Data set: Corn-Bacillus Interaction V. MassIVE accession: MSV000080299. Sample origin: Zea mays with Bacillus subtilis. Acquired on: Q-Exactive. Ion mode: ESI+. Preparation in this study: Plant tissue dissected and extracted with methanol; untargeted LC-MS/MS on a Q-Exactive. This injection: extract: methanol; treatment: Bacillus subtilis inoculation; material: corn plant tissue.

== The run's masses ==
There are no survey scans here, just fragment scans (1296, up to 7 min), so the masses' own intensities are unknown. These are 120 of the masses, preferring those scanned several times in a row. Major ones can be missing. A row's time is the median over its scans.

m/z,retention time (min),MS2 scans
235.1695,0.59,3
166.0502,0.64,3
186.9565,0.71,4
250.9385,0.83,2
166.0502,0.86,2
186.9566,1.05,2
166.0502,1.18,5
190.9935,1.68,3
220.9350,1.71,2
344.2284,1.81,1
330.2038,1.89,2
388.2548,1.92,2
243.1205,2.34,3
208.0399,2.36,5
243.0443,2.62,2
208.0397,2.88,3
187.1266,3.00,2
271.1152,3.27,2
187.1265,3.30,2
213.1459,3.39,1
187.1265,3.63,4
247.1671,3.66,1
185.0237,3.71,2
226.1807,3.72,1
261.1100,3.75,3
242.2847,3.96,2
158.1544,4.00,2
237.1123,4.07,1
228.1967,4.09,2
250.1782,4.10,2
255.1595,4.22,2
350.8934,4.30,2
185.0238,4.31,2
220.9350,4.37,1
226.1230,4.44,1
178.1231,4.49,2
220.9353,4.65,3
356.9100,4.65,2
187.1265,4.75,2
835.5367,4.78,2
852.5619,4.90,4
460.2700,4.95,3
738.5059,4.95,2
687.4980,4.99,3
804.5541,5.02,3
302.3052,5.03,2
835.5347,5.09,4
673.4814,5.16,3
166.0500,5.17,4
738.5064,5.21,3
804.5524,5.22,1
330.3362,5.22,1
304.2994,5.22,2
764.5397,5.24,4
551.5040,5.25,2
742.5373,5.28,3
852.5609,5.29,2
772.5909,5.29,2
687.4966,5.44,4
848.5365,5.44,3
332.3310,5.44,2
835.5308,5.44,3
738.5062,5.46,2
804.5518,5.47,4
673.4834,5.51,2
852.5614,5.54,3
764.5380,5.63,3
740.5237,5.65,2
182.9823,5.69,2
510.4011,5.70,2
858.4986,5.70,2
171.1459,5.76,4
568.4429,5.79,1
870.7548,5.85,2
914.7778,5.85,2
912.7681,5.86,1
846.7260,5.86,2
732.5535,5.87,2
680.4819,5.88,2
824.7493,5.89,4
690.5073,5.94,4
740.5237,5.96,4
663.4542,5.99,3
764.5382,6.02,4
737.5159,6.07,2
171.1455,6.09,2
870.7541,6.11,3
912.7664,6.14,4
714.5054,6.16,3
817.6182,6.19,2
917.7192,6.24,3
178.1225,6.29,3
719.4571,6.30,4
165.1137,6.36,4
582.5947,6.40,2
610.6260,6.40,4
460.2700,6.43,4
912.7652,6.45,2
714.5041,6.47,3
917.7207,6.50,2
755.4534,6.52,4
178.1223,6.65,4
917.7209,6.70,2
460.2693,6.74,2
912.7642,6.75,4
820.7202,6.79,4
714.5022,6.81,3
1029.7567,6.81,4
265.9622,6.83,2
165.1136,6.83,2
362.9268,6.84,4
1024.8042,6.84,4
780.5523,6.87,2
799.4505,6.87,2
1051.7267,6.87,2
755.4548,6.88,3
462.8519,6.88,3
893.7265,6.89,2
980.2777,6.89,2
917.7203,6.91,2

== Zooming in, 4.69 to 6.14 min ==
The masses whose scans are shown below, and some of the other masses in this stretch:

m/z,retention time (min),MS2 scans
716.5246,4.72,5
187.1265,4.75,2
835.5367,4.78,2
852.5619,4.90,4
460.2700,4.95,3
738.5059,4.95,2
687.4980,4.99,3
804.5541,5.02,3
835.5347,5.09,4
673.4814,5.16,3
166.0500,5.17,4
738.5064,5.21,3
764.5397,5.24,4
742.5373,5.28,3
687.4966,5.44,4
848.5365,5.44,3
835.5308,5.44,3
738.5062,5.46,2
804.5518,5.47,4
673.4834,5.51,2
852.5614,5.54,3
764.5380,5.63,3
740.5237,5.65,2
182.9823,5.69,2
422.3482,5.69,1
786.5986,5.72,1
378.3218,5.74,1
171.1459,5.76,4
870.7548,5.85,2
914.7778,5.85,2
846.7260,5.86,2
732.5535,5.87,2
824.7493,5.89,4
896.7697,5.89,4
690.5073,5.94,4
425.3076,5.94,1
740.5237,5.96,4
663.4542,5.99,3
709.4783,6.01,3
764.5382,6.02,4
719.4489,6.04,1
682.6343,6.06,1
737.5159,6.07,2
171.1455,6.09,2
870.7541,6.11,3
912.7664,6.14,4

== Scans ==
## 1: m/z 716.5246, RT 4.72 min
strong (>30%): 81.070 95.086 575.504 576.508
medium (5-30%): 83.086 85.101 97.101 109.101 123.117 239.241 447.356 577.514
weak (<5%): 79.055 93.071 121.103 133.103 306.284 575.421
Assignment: phosphatidylethanolamine; PE 34:2; C39H74NO8P; [M+H]+. Sum composition; the individual chains are not resolved.
Assigned peaks: 79.055 = C6H7+ | 81.070 = C6H9+ | 83.086 = C6H11+ | 85.101 = C6H13+ | 93.071 = C7H9+ | 95.086 = C7H11+ | 97.101 = C7H13+ | 109.101 = C8H13+ | 123.117 = C9H15+ | 575.504 = C37H67O4+

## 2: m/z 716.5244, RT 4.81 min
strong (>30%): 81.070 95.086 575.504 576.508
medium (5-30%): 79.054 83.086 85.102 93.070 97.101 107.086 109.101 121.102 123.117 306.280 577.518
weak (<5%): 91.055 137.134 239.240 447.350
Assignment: PE 34:2, C39H74NO8P, [M+H]+; phosphatidylethanolamine by its class-specific fragments.
Assigned peaks: 79.054 = C6H7+ | 81.070 = C6H9+ | 83.086 = C6H11+ | 85.102 = C6H13+ | 91.055 = C7H7+ | 93.070 = C7H9+ | 95.086 = C7H11+ | 97.101 = C7H13+ | 107.086 = C8H11+ | 109.101 = C8H13+ | 121.102 = C9H13+ | 123.117 = C9H15+ | 306.280 = C20H36NO+ | 447.350 = C28H47O4+ | 575.504 = C37H67O4+ | 577.518 = C37H69O4+

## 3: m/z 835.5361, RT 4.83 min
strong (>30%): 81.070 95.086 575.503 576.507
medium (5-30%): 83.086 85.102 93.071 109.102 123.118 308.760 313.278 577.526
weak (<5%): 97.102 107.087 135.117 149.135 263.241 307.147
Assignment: Ion C43H80O13P+, likely [M+H]+ of C43H79O13P; structure open. Likely class: Glycerophospholipids.
Assigned peaks: 81.070 = C6H9+ | 83.086 = C6H11+ | 85.102 = C6H13+ | 93.071 = C7H9+ | 95.086 = C7H11+ | 97.102 = C7H13+ | 107.087 = C8H11+ | 123.118 = C9H15+ | 135.117 = C10H15+ | 575.503 = C37H67O4+

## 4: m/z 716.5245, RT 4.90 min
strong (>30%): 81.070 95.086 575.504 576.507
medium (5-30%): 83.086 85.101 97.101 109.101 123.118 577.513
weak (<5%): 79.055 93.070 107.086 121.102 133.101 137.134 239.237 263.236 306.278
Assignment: Lipid: PE 34:2 (C39H74NO8P, [M+H]+). Sum composition; the individual chains are not resolved.
Assigned peaks: 79.055 = C6H7+ | 81.070 = C6H9+ | 83.086 = C6H11+ | 85.101 = C6H13+ | 93.070 = C7H9+ | 95.086 = C7H11+ | 97.101 = C7H13+ | 107.086 = C8H11+ | 109.101 = C8H13+ | 121.102 = C9H13+ | 133.101 = C10H13+ | 239.237 = C16H31O+ | 263.236 = C18H31O+ | 306.278 = C20H36NO+ | 575.504 = C37H67O4+

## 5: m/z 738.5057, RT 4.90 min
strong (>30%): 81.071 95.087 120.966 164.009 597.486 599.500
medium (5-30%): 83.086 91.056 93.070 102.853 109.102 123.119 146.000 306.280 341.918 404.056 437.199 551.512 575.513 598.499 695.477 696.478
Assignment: Ion C39H74NNaO8P+, likely [M+Na]+ of C39H74NO8P; structure open. Likely class: Glycerophospholipids.
Assigned peaks: 81.071 = C6H9+ | 83.086 = C6H11+ | 93.070 = C7H9+ | 109.102 = C8H13+ | 146.000 = C4H5NO3P+ | 164.009 = C2H8NNaO4P+ | 306.280 = C20H36NO+ | 599.500 = C37H68NaO4+

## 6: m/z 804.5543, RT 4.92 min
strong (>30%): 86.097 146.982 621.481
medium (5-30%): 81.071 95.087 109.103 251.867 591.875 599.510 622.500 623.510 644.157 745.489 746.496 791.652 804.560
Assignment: Ion C44H80NNaO8P+, likely [M+Na]+ of C44H80NO8P; structure open. Likely class: Glycerophospholipids.
Assigned peaks: 81.071 = C6H9+ | 86.097 = C5H12N+ | 95.087 = C7H11+ | 146.982 = C2H5NaO4P+ | 804.560 = C44H80NNaO8P+ precursor

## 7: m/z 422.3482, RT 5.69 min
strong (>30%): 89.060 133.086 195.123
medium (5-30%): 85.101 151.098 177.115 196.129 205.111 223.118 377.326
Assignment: Ion C22H48NO6+, likely [M+NH4]+ of C22H44O6; structure open. Likely class: Carboxylic acids and derivatives.
Structure candidates for C22H44O6 [M+NH4]+, most likely first: 0.12 CCCCCCCCCCCCCOCCOCCOCCOCCOC=O (in silico) | 0.88 other
Assigned peaks: 85.101 = C6H13+ | 195.123 = C8H19O5+ | 223.118 = C9H19O6+ | 377.326 = C21H45O5+ (loss of CH3NO)

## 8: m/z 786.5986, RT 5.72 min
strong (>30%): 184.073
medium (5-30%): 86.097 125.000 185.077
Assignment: Level 3: PC 36:2 | C44H84NO8P | [M+H]+.
Assigned peaks: 86.097 = C5H12N+ | 125.000 = C2H6O4P+ | 184.073 = C5H15NO4P+

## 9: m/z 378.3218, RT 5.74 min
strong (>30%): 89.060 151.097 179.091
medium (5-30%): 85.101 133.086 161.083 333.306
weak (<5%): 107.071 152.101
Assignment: Ion C20H44NO5+, likely [M+NH4]+ of C20H40O5; structure open.
Structure candidates for C20H40O5 [M+NH4]+, most likely first: 0.18 CCCCCCCCCCCCCOCCOCCOCCOC=O (in silico) | 0.82 other
Assigned peaks: 85.101 = C6H13+ | 107.071 = C4H11O3+ | 151.097 = C6H15O4+ | 179.091 = C7H15O5+

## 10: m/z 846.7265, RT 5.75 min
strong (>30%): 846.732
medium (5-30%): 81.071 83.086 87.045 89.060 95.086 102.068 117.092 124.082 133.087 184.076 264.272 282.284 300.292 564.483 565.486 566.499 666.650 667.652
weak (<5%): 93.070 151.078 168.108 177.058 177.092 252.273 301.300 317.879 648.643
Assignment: Low-mass fragments fit 133.087 C6H13O3+, 95.086 C7H11+, 93.070 C7H9+, 89.060 C4H9O2+, 87.045 C4H7O2+, 83.086 C6H11+, 81.071 C6H9+. Possible markers: 133.087 (polyethylene glycol unit), 89.060 (polyethylene glycol unit).

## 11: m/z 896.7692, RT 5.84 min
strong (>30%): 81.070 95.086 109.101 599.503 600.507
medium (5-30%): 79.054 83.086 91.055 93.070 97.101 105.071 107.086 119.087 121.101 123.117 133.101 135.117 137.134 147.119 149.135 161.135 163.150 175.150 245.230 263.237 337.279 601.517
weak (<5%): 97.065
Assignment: Level 3: TG 54:6 | C57H98O6 | [M+NH4]+.
Assigned peaks: 79.054 = C6H7+ | 81.070 = C6H9+ | 83.086 = C6H11+ | 91.055 = C7H7+ | 93.070 = C7H9+ | 95.086 = C7H11+ | 97.065 = C6H9O+ | 97.101 = C7H13+ | 105.071 = C8H9+ | 107.086 = C8H11+ | 109.101 = C8H13+ | 121.101 = C9H13+ | 123.117 = C9H15+ | 133.101 = C10H13+ | 135.117 = C10H15+ | 263.237 = C18H31O+ | 599.503 = C39H67O4+ | 601.517 = C39H69O4+

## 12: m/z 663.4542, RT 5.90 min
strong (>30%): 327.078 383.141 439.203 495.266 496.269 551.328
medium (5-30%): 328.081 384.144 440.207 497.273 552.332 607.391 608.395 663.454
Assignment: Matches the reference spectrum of Tris(2,4-di-tert-butylphenyl)phosphate. Formula C42H63O4P, ion [M+H]+, structure c1c(C(C)(C)C)ccc(OP(=O)(Oc2ccc(C(C)(C)C)cc2C(C)(C)C)Oc2ccc(C(C)(C)C)cc2C(C)(C)C)c1C(C)(C)C. (Organic acids and derivatives > Organic phosphoric acids and derivatives).
Assigned peaks: 327.078 = C18H16O4P+ | 383.141 = C22H24O4P+ | 439.203 = C26H32O4P+ | 495.266 = C30H40O4P+ | 551.328 = C34H48O4P+ | 607.391 = C38H56O4P+ (loss of C4H8) | 663.454 = C42H64O4P+ precursor

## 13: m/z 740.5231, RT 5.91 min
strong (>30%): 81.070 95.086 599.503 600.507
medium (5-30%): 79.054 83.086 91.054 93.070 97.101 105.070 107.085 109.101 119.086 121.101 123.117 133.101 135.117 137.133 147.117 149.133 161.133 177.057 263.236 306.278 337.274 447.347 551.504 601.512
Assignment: [M+H]+ of PE 36:4, C41H74NO8P (rule-based lipid annotation). Sum composition; the individual chains are not resolved.
Assigned peaks: 79.054 = C6H7+ | 81.070 = C6H9+ | 83.086 = C6H11+ | 91.054 = C7H7+ | 93.070 = C7H9+ | 95.086 = C7H11+ | 97.101 = C7H13+ | 105.070 = C8H9+ | 107.085 = C8H11+ | 109.101 = C8H13+ | 119.086 = C9H11+ | 121.101 = C9H13+ | 123.117 = C9H15+ | 133.101 = C10H13+ | 135.117 = C10H15+ | 137.133 = C10H17+ | 147.117 = C11H15+ | 149.133 = C11H17+ | 161.133 = C12H17+ | 263.236 = C18H31O+ | 306.278 = C20H36NO+ | 337.274 = C21H37O3+ | 447.347 = C28H47O4+ | 551.504 = C35H67O4+ | 599.503 = C39H67O4+

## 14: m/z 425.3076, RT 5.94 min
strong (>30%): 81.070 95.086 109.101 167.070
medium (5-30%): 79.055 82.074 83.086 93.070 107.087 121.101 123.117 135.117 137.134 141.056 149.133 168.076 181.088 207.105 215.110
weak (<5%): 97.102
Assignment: Ion C28H41O3+, likely [M+H]+ of C28H40O3; structure open. Likely class: Prenol lipids.
Structure candidates for C28H40O3 [M+H]+, most likely first: 0.45 COC1=CC(=O)C(C)=C(CC=C(C)CCC=C(C)CCC=C(C)CCC=C(C)C)C1=O | 0.03 COC1=CC(=O)C(CC=C(C)CCC=C(C)CCC=C(C)CCC=C(C)C)=C(C)C1=O (in silico) | 0.52 other
Assigned peaks: 79.055 = C6H7+ | 81.070 = C6H9+ | 83.086 = C6H11+ | 93.070 = C7H9+ | 95.086 = C7H11+ | 97.102 = C7H13+ | 109.101 = C8H13+ | 121.101 = C9H13+ | 123.117 = C9H15+ | 135.117 = C10H15+ | 149.133 = C11H17+ | 167.070 = C9H11O3+

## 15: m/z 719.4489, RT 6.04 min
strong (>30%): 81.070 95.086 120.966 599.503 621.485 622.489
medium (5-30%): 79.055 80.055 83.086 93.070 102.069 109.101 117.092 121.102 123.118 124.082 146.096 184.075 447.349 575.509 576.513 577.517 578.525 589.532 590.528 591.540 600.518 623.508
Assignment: Low-mass fragments fit 121.102 C9H13+, 109.101 C8H13+, 95.086 C7H11+, 93.070 C7H9+, 83.086 C6H11+, 81.070 C6H9+, 79.055 C6H7+.

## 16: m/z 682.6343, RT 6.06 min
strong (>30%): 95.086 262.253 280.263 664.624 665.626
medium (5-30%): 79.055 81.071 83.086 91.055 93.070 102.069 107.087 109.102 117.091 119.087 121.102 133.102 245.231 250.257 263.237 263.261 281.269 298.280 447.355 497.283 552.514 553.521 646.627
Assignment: Tentatively the lipid Cer 42:1;O4 (C42H83NO5, [M+H]+).
Assigned peaks: 79.055 = C6H7+ | 81.071 = C6H9+ | 83.086 = C6H11+ | 91.055 = C7H7+ | 93.070 = C7H9+ | 95.086 = C7H11+ | 107.087 = C8H11+ | 109.102 = C8H13+ | 117.091 = C6H13O2+ | 119.087 = C9H11+ | 121.102 = C9H13+ | 262.253 = C18H32N+ | 263.237 = C18H31O+ | 280.263 = C18H34NO+ | 553.521 = C35H69O4+ | 664.624 = C42H82NO4+ (loss of H2O)

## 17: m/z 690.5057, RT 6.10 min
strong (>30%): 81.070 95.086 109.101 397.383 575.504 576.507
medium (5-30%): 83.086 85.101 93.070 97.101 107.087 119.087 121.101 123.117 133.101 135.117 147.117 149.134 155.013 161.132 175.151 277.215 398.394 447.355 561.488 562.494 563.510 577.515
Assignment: The ion is C37H73NO8P+. Likely class: Glycerophospholipids.
Assigned peaks: 81.070 = C6H9+ | 83.086 = C6H11+ | 85.101 = C6H13+ | 93.070 = C7H9+ | 95.086 = C7H11+ | 97.101 = C7H13+ | 107.087 = C8H11+ | 109.101 = C8H13+ | 121.101 = C9H13+ | 123.117 = C9H15+ | 133.101 = C10H13+ | 135.117 = C10H15+ | 147.117 = C11H15+ | 161.132 = C12H17+ | 277.215 = C18H29O2+ | 561.488 = C36H65O4+ | 562.494 = C32H69NO4P+

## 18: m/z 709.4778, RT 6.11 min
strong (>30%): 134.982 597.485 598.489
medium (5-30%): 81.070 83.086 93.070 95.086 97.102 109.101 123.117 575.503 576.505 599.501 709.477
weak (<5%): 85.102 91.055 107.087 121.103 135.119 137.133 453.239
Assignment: Ion C38H71NaO8P+, likely [M+Na]+ of C38H71O8P; structure open. Likely class: Glycerophospholipids.
Assigned peaks: 81.070 = C6H9+ | 83.086 = C6H11+ | 85.102 = C6H13+ | 91.055 = C7H7+ | 93.070 = C7H9+ | 95.086 = C7H11+ | 109.101 = C8H13+ | 123.117 = C9H15+ | 134.982 = CH5NaO4P+ | 137.133 = C10H17+ | 453.239 = C22H39NaO6P+ | 599.501 = C37H68NaO4+ | 709.477 = C38H71NaO8P+ precursor

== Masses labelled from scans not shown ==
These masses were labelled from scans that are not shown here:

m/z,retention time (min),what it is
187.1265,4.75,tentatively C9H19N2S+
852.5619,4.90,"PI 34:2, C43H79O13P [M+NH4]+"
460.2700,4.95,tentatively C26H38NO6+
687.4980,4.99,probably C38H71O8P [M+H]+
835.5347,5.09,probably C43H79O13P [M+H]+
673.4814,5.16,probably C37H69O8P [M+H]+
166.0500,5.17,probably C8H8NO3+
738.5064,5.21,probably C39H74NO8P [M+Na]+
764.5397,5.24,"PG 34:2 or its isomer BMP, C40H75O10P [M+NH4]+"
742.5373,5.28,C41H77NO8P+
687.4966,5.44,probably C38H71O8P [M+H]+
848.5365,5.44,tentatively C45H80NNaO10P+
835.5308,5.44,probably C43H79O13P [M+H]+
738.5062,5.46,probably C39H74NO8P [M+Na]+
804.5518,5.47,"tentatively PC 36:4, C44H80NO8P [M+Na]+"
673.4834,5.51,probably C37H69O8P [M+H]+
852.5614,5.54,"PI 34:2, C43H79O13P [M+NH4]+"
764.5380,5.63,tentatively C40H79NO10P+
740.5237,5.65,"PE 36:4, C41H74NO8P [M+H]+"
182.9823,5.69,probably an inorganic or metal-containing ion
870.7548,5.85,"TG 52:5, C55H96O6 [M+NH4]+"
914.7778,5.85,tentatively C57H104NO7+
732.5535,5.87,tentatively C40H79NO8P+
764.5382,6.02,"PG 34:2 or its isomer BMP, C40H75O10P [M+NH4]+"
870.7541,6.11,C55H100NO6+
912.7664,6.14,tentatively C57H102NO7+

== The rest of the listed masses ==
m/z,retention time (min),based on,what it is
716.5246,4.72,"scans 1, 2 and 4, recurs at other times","PE 34:2, C39H74NO8P [M+H]+ (perhaps background, or a peak's tail)"
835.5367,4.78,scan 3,probably C43H79O13P [M+H]+
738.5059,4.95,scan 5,probably C39H74NO8P [M+Na]+
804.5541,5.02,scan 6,probably C44H80NO8P [M+Na]+
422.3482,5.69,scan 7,probably C22H44O6 [M+NH4]+
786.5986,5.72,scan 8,"PC 36:2, C44H84NO8P [M+H]+"
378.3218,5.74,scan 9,probably C20H40O5 [M+NH4]+
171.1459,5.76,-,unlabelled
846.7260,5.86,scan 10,unlabelled
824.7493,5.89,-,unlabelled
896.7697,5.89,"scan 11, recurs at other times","TG 54:6, C57H98O6 [M+NH4]+ (perhaps background, or a peak's tail)"
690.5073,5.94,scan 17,C37H73NO8P+
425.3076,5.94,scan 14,probably C28H40O3 [M+H]+
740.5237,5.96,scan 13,"PE 36:4, C41H74NO8P [M+H]+"
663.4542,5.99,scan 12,"putatively Tris(2,4-di-tert-butylphenyl)phosphate, C42H63O4P [M+H]+, usually a lab contaminant"
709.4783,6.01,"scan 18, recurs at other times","probably C38H71O8P [M+Na]+ (perhaps background, or a peak's tail)"
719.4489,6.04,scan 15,unlabelled
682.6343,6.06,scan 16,"tentatively Cer 42:1;O4, C42H83NO5 [M+H]+"
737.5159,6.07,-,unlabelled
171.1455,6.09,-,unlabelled